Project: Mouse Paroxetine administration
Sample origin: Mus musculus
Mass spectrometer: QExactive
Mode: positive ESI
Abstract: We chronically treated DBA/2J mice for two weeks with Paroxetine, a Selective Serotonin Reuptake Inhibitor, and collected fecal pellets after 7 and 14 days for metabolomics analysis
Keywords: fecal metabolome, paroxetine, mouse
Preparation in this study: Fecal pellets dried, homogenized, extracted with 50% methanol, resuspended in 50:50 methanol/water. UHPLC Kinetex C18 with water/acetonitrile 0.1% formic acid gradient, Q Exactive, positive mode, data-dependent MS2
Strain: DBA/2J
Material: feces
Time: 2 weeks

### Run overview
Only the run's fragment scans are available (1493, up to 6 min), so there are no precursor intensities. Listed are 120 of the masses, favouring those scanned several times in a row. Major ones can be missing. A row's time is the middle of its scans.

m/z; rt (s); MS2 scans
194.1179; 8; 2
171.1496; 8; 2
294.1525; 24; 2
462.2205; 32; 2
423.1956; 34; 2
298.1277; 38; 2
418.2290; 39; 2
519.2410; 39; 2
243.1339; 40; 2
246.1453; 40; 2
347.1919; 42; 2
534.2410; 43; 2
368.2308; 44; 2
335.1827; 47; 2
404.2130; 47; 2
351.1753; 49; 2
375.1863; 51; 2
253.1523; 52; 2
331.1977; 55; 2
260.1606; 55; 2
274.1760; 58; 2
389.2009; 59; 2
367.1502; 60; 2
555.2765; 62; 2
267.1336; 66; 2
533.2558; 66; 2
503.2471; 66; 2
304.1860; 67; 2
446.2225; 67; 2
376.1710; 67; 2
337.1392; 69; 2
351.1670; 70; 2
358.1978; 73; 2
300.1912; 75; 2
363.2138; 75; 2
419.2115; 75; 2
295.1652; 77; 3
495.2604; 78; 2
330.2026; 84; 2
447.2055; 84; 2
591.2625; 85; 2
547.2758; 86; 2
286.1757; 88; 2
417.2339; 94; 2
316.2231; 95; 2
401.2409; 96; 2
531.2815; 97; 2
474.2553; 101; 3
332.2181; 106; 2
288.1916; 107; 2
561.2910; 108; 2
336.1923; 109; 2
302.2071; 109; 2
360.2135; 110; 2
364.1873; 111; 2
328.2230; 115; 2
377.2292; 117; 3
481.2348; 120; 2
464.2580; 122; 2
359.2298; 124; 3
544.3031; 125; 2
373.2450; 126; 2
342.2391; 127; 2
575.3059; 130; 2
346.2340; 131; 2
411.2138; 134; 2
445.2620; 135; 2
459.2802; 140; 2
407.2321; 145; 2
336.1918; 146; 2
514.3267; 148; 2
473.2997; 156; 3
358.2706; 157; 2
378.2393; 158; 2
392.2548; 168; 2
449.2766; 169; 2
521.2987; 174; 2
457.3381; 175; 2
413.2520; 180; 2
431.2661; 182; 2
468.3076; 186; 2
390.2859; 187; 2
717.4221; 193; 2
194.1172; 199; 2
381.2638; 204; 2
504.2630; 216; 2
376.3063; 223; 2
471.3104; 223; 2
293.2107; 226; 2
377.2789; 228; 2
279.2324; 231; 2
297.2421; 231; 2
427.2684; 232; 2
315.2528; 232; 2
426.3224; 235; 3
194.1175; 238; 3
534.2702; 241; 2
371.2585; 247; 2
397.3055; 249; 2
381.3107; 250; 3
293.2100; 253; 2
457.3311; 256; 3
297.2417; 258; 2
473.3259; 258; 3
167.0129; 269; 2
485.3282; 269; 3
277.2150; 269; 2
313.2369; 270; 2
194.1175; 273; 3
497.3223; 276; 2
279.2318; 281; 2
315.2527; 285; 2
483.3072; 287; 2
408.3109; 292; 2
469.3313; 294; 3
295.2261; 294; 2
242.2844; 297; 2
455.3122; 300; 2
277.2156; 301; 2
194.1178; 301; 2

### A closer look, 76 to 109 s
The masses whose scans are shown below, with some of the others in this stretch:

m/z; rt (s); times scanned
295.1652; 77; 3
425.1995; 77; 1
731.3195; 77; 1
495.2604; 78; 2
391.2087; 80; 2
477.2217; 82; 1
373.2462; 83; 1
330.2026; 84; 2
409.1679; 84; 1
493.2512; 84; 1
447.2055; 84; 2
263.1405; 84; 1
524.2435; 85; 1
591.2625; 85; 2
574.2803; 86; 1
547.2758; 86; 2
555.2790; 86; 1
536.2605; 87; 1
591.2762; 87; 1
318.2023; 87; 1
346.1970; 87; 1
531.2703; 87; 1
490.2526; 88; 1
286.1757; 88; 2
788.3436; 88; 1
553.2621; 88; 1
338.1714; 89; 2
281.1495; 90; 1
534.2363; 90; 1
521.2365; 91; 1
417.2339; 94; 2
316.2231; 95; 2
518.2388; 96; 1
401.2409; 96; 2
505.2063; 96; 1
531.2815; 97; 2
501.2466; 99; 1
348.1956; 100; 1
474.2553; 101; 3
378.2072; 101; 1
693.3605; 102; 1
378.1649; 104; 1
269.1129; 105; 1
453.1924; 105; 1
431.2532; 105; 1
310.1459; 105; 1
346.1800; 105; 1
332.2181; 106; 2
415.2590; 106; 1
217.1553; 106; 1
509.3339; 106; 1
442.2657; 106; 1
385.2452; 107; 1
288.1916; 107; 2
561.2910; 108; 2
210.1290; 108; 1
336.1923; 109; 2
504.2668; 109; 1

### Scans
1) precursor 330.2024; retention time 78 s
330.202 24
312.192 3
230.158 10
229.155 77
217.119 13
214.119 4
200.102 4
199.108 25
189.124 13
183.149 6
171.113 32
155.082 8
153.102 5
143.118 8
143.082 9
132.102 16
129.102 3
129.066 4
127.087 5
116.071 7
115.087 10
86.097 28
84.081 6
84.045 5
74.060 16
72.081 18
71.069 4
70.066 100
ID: Likely formula C15H27N3O5 ([M+H]+, ion C15H28N3O5+). Class: Carboxylic acids and derivatives.
Candidates for C15H27N3O5 [M+H]+, with the chance of each:
  Thr-Pro-Ile, CCC(C)C(NC(=O)C1CCCN1C(=O)C(N)C(C)O)C(=O)O, p=0.27
  Thr-Pro-Leu, CC(C)CC(NC(=O)C1CCCN1C(=O)C(N)C(C)O)C(=O)O, p=0.15
  something else, p=0.58
Annotated peaks:
  330.202 C15H28N3O5+ (precursor)
  229.155 C11H21N2O3+
  217.119 C9H17N2O4+
  199.108 C9H15N2O3+
  189.124 C8H17N2O3+
  183.149 C10H19N2O+
  171.113 C8H15N2O2+
  155.082 C7H11N2O2+
  153.102 C8H13N2O+
  143.118 C7H15N2O+
  143.082 C6H11N2O2+
  132.102 C6H14NO2+
  127.087 C6H11N2O+
  116.071 C5H10NO2+
  115.087 C5H11N2O+
  86.097 C5H12N+
  84.081 C5H10N+
  84.045 C4H6NO+
  74.060 C3H8NO+
  72.081 C4H10N+
  70.066 C4H8N+

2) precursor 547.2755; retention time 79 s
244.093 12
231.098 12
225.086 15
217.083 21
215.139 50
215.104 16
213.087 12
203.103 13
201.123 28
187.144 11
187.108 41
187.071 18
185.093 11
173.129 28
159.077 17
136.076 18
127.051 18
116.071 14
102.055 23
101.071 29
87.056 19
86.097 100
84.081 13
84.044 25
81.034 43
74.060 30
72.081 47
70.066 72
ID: Fragments with one fitting formula: 116.071 C5H10NO2+, 102.055 C4H8NO2+, 101.071 C4H9N2O+, 87.056 C3H7N2O+, 86.097 C5H12N+, 84.081 C5H10N+, 84.044 C4H6NO+, 81.034 C5H5O+, 74.060 C3H8NO+, 72.081 C4H10N+, 70.066 C4H8N+. Possible markers: 86.097 (leucine or isoleucine immonium), 84.044 (glutamate or glutamine fragment), 70.066 (proline immonium). No confident formula. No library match.

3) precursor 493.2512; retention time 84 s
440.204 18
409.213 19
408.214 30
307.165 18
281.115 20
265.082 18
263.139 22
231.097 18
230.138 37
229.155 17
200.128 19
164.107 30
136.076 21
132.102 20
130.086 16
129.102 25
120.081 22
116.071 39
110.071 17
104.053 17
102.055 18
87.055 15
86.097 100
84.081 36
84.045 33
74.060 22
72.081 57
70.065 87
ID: Fragments with one fitting formula: 116.071 C5H10NO2+, 102.055 C4H8NO2+, 87.055 C3H7N2O+, 86.097 C5H12N+, 84.081 C5H10N+, 84.045 C4H6NO+, 74.060 C3H8NO+, 72.081 C4H10N+, 70.065 C4H8N+. Possible markers: 86.097 (leucine or isoleucine immonium), 84.081 (lysine or pipecolate immonium), 84.045 (glutamate or glutamine fragment). No confident formula. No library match.

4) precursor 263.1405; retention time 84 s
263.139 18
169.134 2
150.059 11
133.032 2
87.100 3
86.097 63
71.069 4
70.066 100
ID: Likely formula C11H22N2O3S ([M+H]+, ion C11H23N2O3S+). Class: Carboxylic acids and derivatives.
Candidates for C11H22N2O3S [M+H]+, with the chance of each:
  Leu-met, CSCCC(NC(=O)C(N)CC(C)C)C(=O)O, p=0.17
  H-Ile-Met-OH, CCC(C)C(N)C(=O)NC(CCSC)C(=O)O, p=0.07
  something else, p=0.76
Annotated peaks:
  150.059 C5H12NO2S+
  86.097 C5H12N+
  70.066 C4H8N+

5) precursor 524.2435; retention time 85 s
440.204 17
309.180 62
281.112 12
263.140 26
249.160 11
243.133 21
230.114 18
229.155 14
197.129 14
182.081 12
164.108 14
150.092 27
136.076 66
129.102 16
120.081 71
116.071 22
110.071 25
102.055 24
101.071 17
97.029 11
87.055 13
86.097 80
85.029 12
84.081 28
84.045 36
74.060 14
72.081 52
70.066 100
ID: Fragments with one fitting formula: 164.108 C10H14NO+, 150.092 C9H12NO+, 116.071 C5H10NO2+, 102.055 C4H8NO2+, 101.071 C4H9N2O+, 97.029 C5H5O2+, 87.055 C3H7N2O+, 86.097 C5H12N+, 85.029 C4H5O2+, 84.081 C5H10N+, 84.045 C4H6NO+, 74.060 C3H8NO+, 72.081 C4H10N+, 70.066 C4H8N+. Possible markers: 86.097 (leucine or isoleucine immonium), 84.081 (lysine or pipecolate immonium), 84.045 (glutamate or glutamine fragment). No confident formula. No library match.

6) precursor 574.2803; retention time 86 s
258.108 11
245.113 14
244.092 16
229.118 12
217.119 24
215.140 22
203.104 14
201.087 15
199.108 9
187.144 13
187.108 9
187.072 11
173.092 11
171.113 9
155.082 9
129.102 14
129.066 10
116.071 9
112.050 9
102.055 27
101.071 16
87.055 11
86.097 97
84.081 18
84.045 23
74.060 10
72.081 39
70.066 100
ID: Fragments with one fitting formula: 129.066 C5H9N2O2+, 116.071 C5H10NO2+, 112.050 C4H6N3O+, 102.055 C4H8NO2+, 101.071 C4H9N2O+, 87.055 C3H7N2O+, 86.097 C5H12N+, 84.081 C5H10N+, 84.045 C4H6NO+, 74.060 C3H8NO+, 72.081 C4H10N+, 70.066 C4H8N+. Possible markers: 86.097 (leucine or isoleucine immonium), 84.081 (lysine or pipecolate immonium), 84.045 (glutamate or glutamine fragment). No confident formula. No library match.

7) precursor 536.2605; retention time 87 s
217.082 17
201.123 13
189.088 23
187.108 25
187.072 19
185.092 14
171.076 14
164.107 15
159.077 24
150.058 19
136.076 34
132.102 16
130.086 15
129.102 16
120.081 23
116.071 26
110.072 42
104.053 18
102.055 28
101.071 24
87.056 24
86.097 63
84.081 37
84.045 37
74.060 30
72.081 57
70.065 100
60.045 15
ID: Fragments with one fitting formula: 171.076 C7H11N2O3+, 159.077 C6H11N2O3+, 116.071 C5H10NO2+, 102.055 C4H8NO2+, 101.071 C4H9N2O+, 87.056 C3H7N2O+, 86.097 C5H12N+, 84.081 C5H10N+, 84.045 C4H6NO+, 74.060 C3H8NO+, 72.081 C4H10N+, 70.065 C4H8N+, 60.045 C2H6NO+. Possible markers: 86.097 (leucine or isoleucine immonium), 84.081 (lysine or pipecolate immonium), 84.045 (glutamate or glutamine fragment). Candidate ion formulas, none certain: C26H38N3O9+ 0.20. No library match.

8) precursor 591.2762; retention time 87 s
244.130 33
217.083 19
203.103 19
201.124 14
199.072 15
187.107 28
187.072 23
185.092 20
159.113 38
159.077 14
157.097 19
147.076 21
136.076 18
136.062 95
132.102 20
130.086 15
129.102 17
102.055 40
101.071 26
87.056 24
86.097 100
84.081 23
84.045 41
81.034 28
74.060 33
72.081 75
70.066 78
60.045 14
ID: Fragments with one fitting formula: 159.077 C6H11N2O3+, 147.076 C5H11N2O3+, 132.102 C6H14NO2+, 102.055 C4H8NO2+, 101.071 C4H9N2O+, 87.056 C3H7N2O+, 86.097 C5H12N+, 84.081 C5H10N+, 84.045 C4H6NO+, 81.034 C5H5O+, 74.060 C3H8NO+, 72.081 C4H10N+, 70.066 C4H8N+, 60.045 C2H6NO+. Possible markers: 86.097 (leucine or isoleucine immonium), 84.081 (lysine or pipecolate immonium), 84.045 (glutamate or glutamine fragment). No confident formula. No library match.

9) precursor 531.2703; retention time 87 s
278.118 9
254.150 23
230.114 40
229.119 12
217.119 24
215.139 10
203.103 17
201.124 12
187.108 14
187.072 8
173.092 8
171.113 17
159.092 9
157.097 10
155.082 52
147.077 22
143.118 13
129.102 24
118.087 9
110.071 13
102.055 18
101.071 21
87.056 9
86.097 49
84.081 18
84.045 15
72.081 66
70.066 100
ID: Fragments with one fitting formula: 173.092 C7H13N2O3+, 159.092 C10H11N2+, 147.077 C5H11N2O3+, 118.087 C5H12NO2+, 102.055 C4H8NO2+, 101.071 C4H9N2O+, 87.056 C3H7N2O+, 86.097 C5H12N+, 84.081 C5H10N+, 84.045 C4H6NO+, 72.081 C4H10N+, 70.066 C4H8N+. Possible markers: 86.097 (leucine or isoleucine immonium), 84.081 (lysine or pipecolate immonium), 84.045 (glutamate or glutamine fragment). Candidate ion formulas, none certain: C28H39N2O8+ 0.21. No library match.

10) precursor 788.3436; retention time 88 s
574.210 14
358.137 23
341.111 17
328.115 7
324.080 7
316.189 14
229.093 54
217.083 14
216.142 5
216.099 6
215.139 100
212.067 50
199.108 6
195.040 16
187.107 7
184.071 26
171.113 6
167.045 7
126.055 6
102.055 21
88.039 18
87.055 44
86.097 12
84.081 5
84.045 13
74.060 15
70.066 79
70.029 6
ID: Likely formula C31H49N9O15 ([M+H]+, ion C31H50N9O15+).
Annotated peaks:
  215.139 C10H19N2O3+
  199.108 C9H15N2O3+
  187.107 C8H15N2O3+
  184.071 C7H10N3O3+
  171.113 C8H15N2O2+
  167.045 C7H7N2O3+
  126.055 C6H8NO2+
  102.055 C4H8NO2+
  88.039 C3H6NO2+
  87.055 C3H7N2O+
  86.097 C5H12N+
  84.081 C5H10N+
  84.045 C4H6NO+
  74.060 C3H8NO+
  70.066 C4H8N+
  70.029 C3H4NO+

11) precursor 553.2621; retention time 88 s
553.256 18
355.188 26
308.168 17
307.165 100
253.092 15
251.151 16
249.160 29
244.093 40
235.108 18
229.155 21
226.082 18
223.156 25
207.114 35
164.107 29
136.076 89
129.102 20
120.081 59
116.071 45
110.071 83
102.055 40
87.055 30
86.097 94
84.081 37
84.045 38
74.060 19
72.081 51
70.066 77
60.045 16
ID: Neutral losses: C12H20O10 to 229.155. Fragments with one fitting formula: 164.107 C10H14NO+, 116.071 C5H10NO2+, 102.055 C4H8NO2+, 87.055 C3H7N2O+, 86.097 C5H12N+, 84.081 C5H10N+, 84.045 C4H6NO+, 74.060 C3H8NO+, 72.081 C4H10N+, 70.066 C4H8N+, 60.045 C2H6NO+. Possible markers: 86.097 (leucine or isoleucine immonium), 84.081 (lysine or pipecolate immonium), 84.045 (glutamate or glutamine fragment). No confident formula. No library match.

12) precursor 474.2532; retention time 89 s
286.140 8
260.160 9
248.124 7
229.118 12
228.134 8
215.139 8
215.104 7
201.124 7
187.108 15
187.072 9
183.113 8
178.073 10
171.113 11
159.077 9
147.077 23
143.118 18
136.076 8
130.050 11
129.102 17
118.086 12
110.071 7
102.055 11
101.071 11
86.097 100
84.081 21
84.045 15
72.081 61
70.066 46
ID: Best ion formula, uncertain: C20H36N5O8+. A better scan would help confirm this.
Annotated peaks:
  286.140 C12H20N3O5+
  260.160 C11H22N3O4+
  248.124 C9H18N3O5+
  229.118 C10H17N2O4+
  228.134 C10H18N3O3+
  215.139 C10H19N2O3+
  215.104 C9H15N2O4+
  201.124 C9H17N2O3+
  187.108 C8H15N2O3+
  187.072 C7H11N2O4+
  183.113 C9H15N2O2+
  178.073 C7H8N5O+
  171.113 C8H15N2O2+
  159.077 C6H11N2O3+
  147.077 C5H11N2O3+
  143.118 C7H15N2O+
  136.076 C8H10NO+
  130.050 C5H8NO3+
  129.102 C6H13N2O+
  118.086 C5H12NO2+
  110.071 C5H8N3+
  102.055 C4H8NO2+
  101.071 C4H9N2O+
  86.097 C5H12N+
  84.081 C5H10N+
  84.045 C4H6NO+
  72.081 C4H10N+
  70.066 C4H8N+

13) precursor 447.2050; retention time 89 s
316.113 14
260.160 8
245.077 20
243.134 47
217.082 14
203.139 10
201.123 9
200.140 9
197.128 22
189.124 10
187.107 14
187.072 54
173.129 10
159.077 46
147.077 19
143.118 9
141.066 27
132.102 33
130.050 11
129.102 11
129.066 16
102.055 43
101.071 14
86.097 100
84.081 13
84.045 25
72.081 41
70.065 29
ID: Fragments with one fitting formula: 159.077 C6H11N2O3+, 147.077 C5H11N2O3+, 141.066 C6H9N2O2+, 130.050 C5H8NO3+, 129.066 C5H9N2O2+, 102.055 C4H8NO2+, 101.071 C4H9N2O+, 86.097 C5H12N+, 84.081 C5H10N+, 84.045 C4H6NO+, 72.081 C4H10N+, 70.065 C4H8N+. Possible markers: 86.097 (leucine or isoleucine immonium), 84.045 (glutamate or glutamine fragment), 70.065 (proline immonium). No confident formula. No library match.

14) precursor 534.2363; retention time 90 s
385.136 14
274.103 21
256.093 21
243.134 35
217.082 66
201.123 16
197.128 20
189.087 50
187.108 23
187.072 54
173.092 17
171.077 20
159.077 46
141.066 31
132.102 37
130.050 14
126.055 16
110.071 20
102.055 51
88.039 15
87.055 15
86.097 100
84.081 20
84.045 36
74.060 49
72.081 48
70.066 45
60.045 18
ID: Likely formula C21H35N5O11 ([M+H]+, ion C21H36N5O11+).
Annotated peaks:
  385.136 C15H21N4O8+
  274.103 C10H16N3O6+
  256.093 C10H14N3O5+
  243.134 C11H19N2O4+
  217.082 C8H13N2O5+
  201.123 C9H17N2O3+
  197.128 C10H17N2O2+
  189.087 C7H13N2O4+
  187.108 C8H15N2O3+
  187.072 C7H11N2O4+
  173.092 C7H13N2O3+
  171.077 C7H11N2O3+
  159.077 C6H11N2O3+
  141.066 C6H9N2O2+
  132.102 C6H14NO2+
  130.050 C5H8NO3+
  126.055 C6H8NO2+
  110.071 C5H8N3+
  102.055 C4H8NO2+
  88.039 C3H6NO2+
  87.055 C3H7N2O+
  86.097 C5H12N+
  84.081 C5H10N+
  84.045 C4H6NO+
  74.060 C3H8NO+
  72.081 C4H10N+
  70.066 C4H8N+
  60.045 C2H6NO+

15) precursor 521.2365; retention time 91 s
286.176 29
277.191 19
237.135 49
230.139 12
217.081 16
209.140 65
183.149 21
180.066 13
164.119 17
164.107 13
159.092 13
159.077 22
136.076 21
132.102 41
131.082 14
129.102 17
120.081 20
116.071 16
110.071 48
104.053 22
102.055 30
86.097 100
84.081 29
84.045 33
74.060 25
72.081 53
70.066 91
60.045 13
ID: Fragments with one fitting formula: 159.092 C10H11N2+, 159.077 C6H11N2O3+, 131.082 C5H11N2O2+, 116.071 C5H10NO2+, 102.055 C4H8NO2+, 86.097 C5H12N+, 84.081 C5H10N+, 84.045 C4H6NO+, 74.060 C3H8NO+, 72.081 C4H10N+, 70.066 C4H8N+, 60.045 C2H6NO+. Possible markers: 86.097 (leucine or isoleucine immonium), 84.081 (lysine or pipecolate immonium), 84.045 (glutamate or glutamine fragment). No confident formula. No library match.

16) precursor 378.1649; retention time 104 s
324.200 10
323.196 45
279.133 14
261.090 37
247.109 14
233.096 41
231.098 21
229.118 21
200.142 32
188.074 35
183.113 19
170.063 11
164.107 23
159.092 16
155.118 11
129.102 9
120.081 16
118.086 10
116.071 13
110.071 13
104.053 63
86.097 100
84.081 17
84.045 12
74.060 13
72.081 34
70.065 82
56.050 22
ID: Fragments with one fitting formula: 159.092 C10H11N2+, 118.086 C5H12NO2+, 116.071 C5H10NO2+, 86.097 C5H12N+, 84.081 C5H10N+, 84.045 C4H6NO+, 74.060 C3H8NO+, 72.081 C4H10N+, 70.065 C4H8N+, 56.050 C3H6N+. Possible markers: 159.092 (tryptophan immonium), 86.097 (leucine or isoleucine immonium), 84.081 (lysine or pipecolate immonium). No confident formula. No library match.

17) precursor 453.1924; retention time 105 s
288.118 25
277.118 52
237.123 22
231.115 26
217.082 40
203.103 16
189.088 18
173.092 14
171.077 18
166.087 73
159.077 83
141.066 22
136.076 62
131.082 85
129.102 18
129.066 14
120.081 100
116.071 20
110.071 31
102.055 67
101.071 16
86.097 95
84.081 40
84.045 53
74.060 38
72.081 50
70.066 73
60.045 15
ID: Fragments with one fitting formula: 173.092 C7H13N2O3+, 159.077 C6H11N2O3+, 141.066 C6H9N2O2+, 131.082 C5H11N2O2+, 129.066 C5H9N2O2+, 116.071 C5H10NO2+, 102.055 C4H8NO2+, 101.071 C4H9N2O+, 86.097 C5H12N+, 84.081 C5H10N+, 84.045 C4H6NO+, 74.060 C3H8NO+, 72.081 C4H10N+, 70.066 C4H8N+, 60.045 C2H6NO+. Possible markers: 86.097 (leucine or isoleucine immonium), 84.081 (lysine or pipecolate immonium), 84.045 (glutamate or glutamine fragment). No confident formula. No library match.

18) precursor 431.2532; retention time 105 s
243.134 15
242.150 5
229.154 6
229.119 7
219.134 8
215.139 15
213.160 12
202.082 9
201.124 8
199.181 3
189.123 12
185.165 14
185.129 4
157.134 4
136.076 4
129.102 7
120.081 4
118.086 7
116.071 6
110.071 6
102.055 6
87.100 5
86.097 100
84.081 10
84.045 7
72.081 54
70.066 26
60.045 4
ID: [M+H]+ of C19H34N4O7; a weak lead is CCC(C)C(N)C(=O)NC(C)C(=O)NC(C(=O)NC(CCC(=O)O)C(=O)O)C(C)C or something close to it.
Annotated peaks:
  243.134 C11H19N2O4+
  242.150 C11H20N3O3+
  229.154 C11H21N2O3+
  229.119 C10H17N2O4+
  219.134 C9H19N2O4+
  215.139 C10H19N2O3+
  213.160 C11H21N2O2+
  202.082 C7H12N3O4+
  201.124 C9H17N2O3+
  189.123 C8H17N2O3+
  185.165 C10H21N2O+
  185.129 C9H17N2O2+
  129.102 C6H13N2O+
  118.086 C5H12NO2+
  116.071 C5H10NO2+
  110.071 C5H8N3+
  102.055 C4H8NO2+
  86.097 C5H12N+
  84.081 C5H10N+
  84.045 C4H6NO+
  72.081 C4H10N+
  70.066 C4H8N+
  60.045 C2H6NO+

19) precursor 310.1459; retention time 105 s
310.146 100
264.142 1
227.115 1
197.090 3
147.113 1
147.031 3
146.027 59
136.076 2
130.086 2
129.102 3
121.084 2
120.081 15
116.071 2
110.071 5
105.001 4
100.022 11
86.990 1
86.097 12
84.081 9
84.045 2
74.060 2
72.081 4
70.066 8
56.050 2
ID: Fragments with one fitting formula: 86.097 C5H12N+, 84.081 C5H10N+, 72.081 C4H10N+, 70.066 C4H8N+. Possible markers: 86.097 (leucine or isoleucine immonium), 84.081 (lysine or pipecolate immonium). Candidate ion formulas, none certain: C16H24NO3S+ 0.27. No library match.

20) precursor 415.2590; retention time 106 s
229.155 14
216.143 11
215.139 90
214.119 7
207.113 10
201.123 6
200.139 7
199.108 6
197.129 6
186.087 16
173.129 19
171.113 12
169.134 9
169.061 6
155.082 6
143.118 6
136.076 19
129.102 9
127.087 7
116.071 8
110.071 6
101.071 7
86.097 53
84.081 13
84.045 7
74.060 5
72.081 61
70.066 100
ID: Fragments with one fitting formula: 169.061 C7H9N2O3+, 116.071 C5H10NO2+, 101.071 C4H9N2O+, 86.097 C5H12N+, 84.081 C5H10N+, 84.045 C4H6NO+, 74.060 C3H8NO+, 72.081 C4H10N+, 70.066 C4H8N+. Possible markers: 86.097 (leucine or isoleucine immonium), 70.066 (proline immonium). No confident formula. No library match.

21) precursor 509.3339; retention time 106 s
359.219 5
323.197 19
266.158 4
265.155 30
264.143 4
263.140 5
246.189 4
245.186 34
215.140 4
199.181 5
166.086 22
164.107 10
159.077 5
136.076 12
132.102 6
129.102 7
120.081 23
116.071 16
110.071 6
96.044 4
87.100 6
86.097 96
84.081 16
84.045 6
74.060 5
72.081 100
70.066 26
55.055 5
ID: Best ion formula, uncertain: C26H45N4O6+.
Annotated peaks:
  359.219 C17H31N2O6+
  323.197 C17H27N2O4+
  265.155 C14H21N2O3+
  263.140 C14H19N2O3+
  245.186 C12H25N2O3+
  215.140 C10H19N2O3+
  199.181 C11H23N2O+
  166.086 C9H12NO2+
  164.107 C10H14NO+
  159.077 C6H11N2O3+
  136.076 C8H10NO+
  132.102 C6H14NO2+
  129.102 C6H13N2O+
  116.071 C5H10NO2+
  110.071 C5H8N3+
  96.044 C5H6NO+
  86.097 C5H12N+
  84.081 C5H10N+
  84.045 C4H6NO+
  74.060 C3H8NO+
  72.081 C4H10N+
  70.066 C4H8N+
  55.055 C4H7+

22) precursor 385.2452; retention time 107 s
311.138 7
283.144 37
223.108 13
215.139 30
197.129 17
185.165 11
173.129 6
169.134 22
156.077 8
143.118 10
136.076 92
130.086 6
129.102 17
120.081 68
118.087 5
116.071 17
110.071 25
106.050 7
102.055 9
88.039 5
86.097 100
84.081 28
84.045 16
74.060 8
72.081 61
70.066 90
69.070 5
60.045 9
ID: Likely formula C18H32N4O5 ([M+H]+, ion C18H33N4O5+).
Annotated peaks:
  223.108 C11H15N2O3+
  215.139 C10H19N2O3+
  197.129 C10H17N2O2+
  185.165 C10H21N2O+
  173.129 C8H17N2O2+
  169.134 C9H17N2O+
  156.077 C6H10N3O2+
  143.118 C7H15N2O+
  136.076 C8H10NO+
  130.086 C6H12NO2+
  129.102 C6H13N2O+
  118.087 C5H12NO2+
  116.071 C5H10NO2+
  110.071 C5H8N3+
  106.050 C3H8NO3+
  102.055 C4H8NO2+
  88.039 C3H6NO2+
  86.097 C5H12N+
  84.081 C5H10N+
  84.045 C4H6NO+
  74.060 C3H8NO+
  72.081 C4H10N+
  70.066 C4H8N+
  69.070 C5H9+
  60.045 C2H6NO+

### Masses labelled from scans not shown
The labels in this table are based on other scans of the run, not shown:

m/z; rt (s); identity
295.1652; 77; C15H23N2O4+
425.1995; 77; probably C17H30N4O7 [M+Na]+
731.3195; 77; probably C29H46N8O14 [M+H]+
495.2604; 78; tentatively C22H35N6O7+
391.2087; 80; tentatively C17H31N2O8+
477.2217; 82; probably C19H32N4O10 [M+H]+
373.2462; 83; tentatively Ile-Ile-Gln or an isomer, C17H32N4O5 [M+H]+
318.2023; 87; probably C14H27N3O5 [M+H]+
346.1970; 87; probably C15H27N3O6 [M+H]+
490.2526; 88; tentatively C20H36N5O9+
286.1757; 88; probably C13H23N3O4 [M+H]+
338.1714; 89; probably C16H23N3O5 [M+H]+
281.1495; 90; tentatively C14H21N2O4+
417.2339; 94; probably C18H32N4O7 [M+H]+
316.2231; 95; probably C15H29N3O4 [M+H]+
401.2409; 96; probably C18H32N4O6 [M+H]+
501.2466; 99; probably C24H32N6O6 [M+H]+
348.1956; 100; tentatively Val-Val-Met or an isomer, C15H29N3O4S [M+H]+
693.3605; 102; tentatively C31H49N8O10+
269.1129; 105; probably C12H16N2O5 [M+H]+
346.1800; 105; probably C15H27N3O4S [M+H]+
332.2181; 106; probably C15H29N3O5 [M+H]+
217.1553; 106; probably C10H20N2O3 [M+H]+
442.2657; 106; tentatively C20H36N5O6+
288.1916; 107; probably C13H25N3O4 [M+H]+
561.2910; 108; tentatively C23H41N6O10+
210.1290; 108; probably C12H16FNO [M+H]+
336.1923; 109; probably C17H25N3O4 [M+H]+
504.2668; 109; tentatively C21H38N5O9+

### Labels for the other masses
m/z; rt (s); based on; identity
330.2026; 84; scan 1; probably C15H27N3O5 [M+H]+
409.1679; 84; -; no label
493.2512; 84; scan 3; no label
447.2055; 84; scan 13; no label
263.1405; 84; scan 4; probably C11H22N2O3S [M+H]+
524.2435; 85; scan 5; no label
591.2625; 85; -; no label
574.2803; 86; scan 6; no label
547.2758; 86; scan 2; no label
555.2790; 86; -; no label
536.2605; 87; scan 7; no label
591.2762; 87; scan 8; no label
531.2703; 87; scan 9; no label
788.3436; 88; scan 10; probably C31H49N9O15 [M+H]+
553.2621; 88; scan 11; no label
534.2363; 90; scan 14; probably C21H35N5O11 [M+H]+
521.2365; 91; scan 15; no label
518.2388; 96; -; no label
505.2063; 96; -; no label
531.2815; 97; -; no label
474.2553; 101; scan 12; tentatively C20H36N5O8+
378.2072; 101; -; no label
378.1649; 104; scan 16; no label
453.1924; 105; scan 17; no label
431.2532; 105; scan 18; tentatively CCC(C)C(N)C(=O)NC(C)C(=O)NC(C(=O)NC(CCC(=O)O)C(=O)O)C(C)C or an isomer, C19H34N4O7 [M+H]+
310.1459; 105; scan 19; no label
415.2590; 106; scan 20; no label
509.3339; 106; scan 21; tentatively C26H45N4O6+
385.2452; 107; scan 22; probably C18H32N4O5 [M+H]+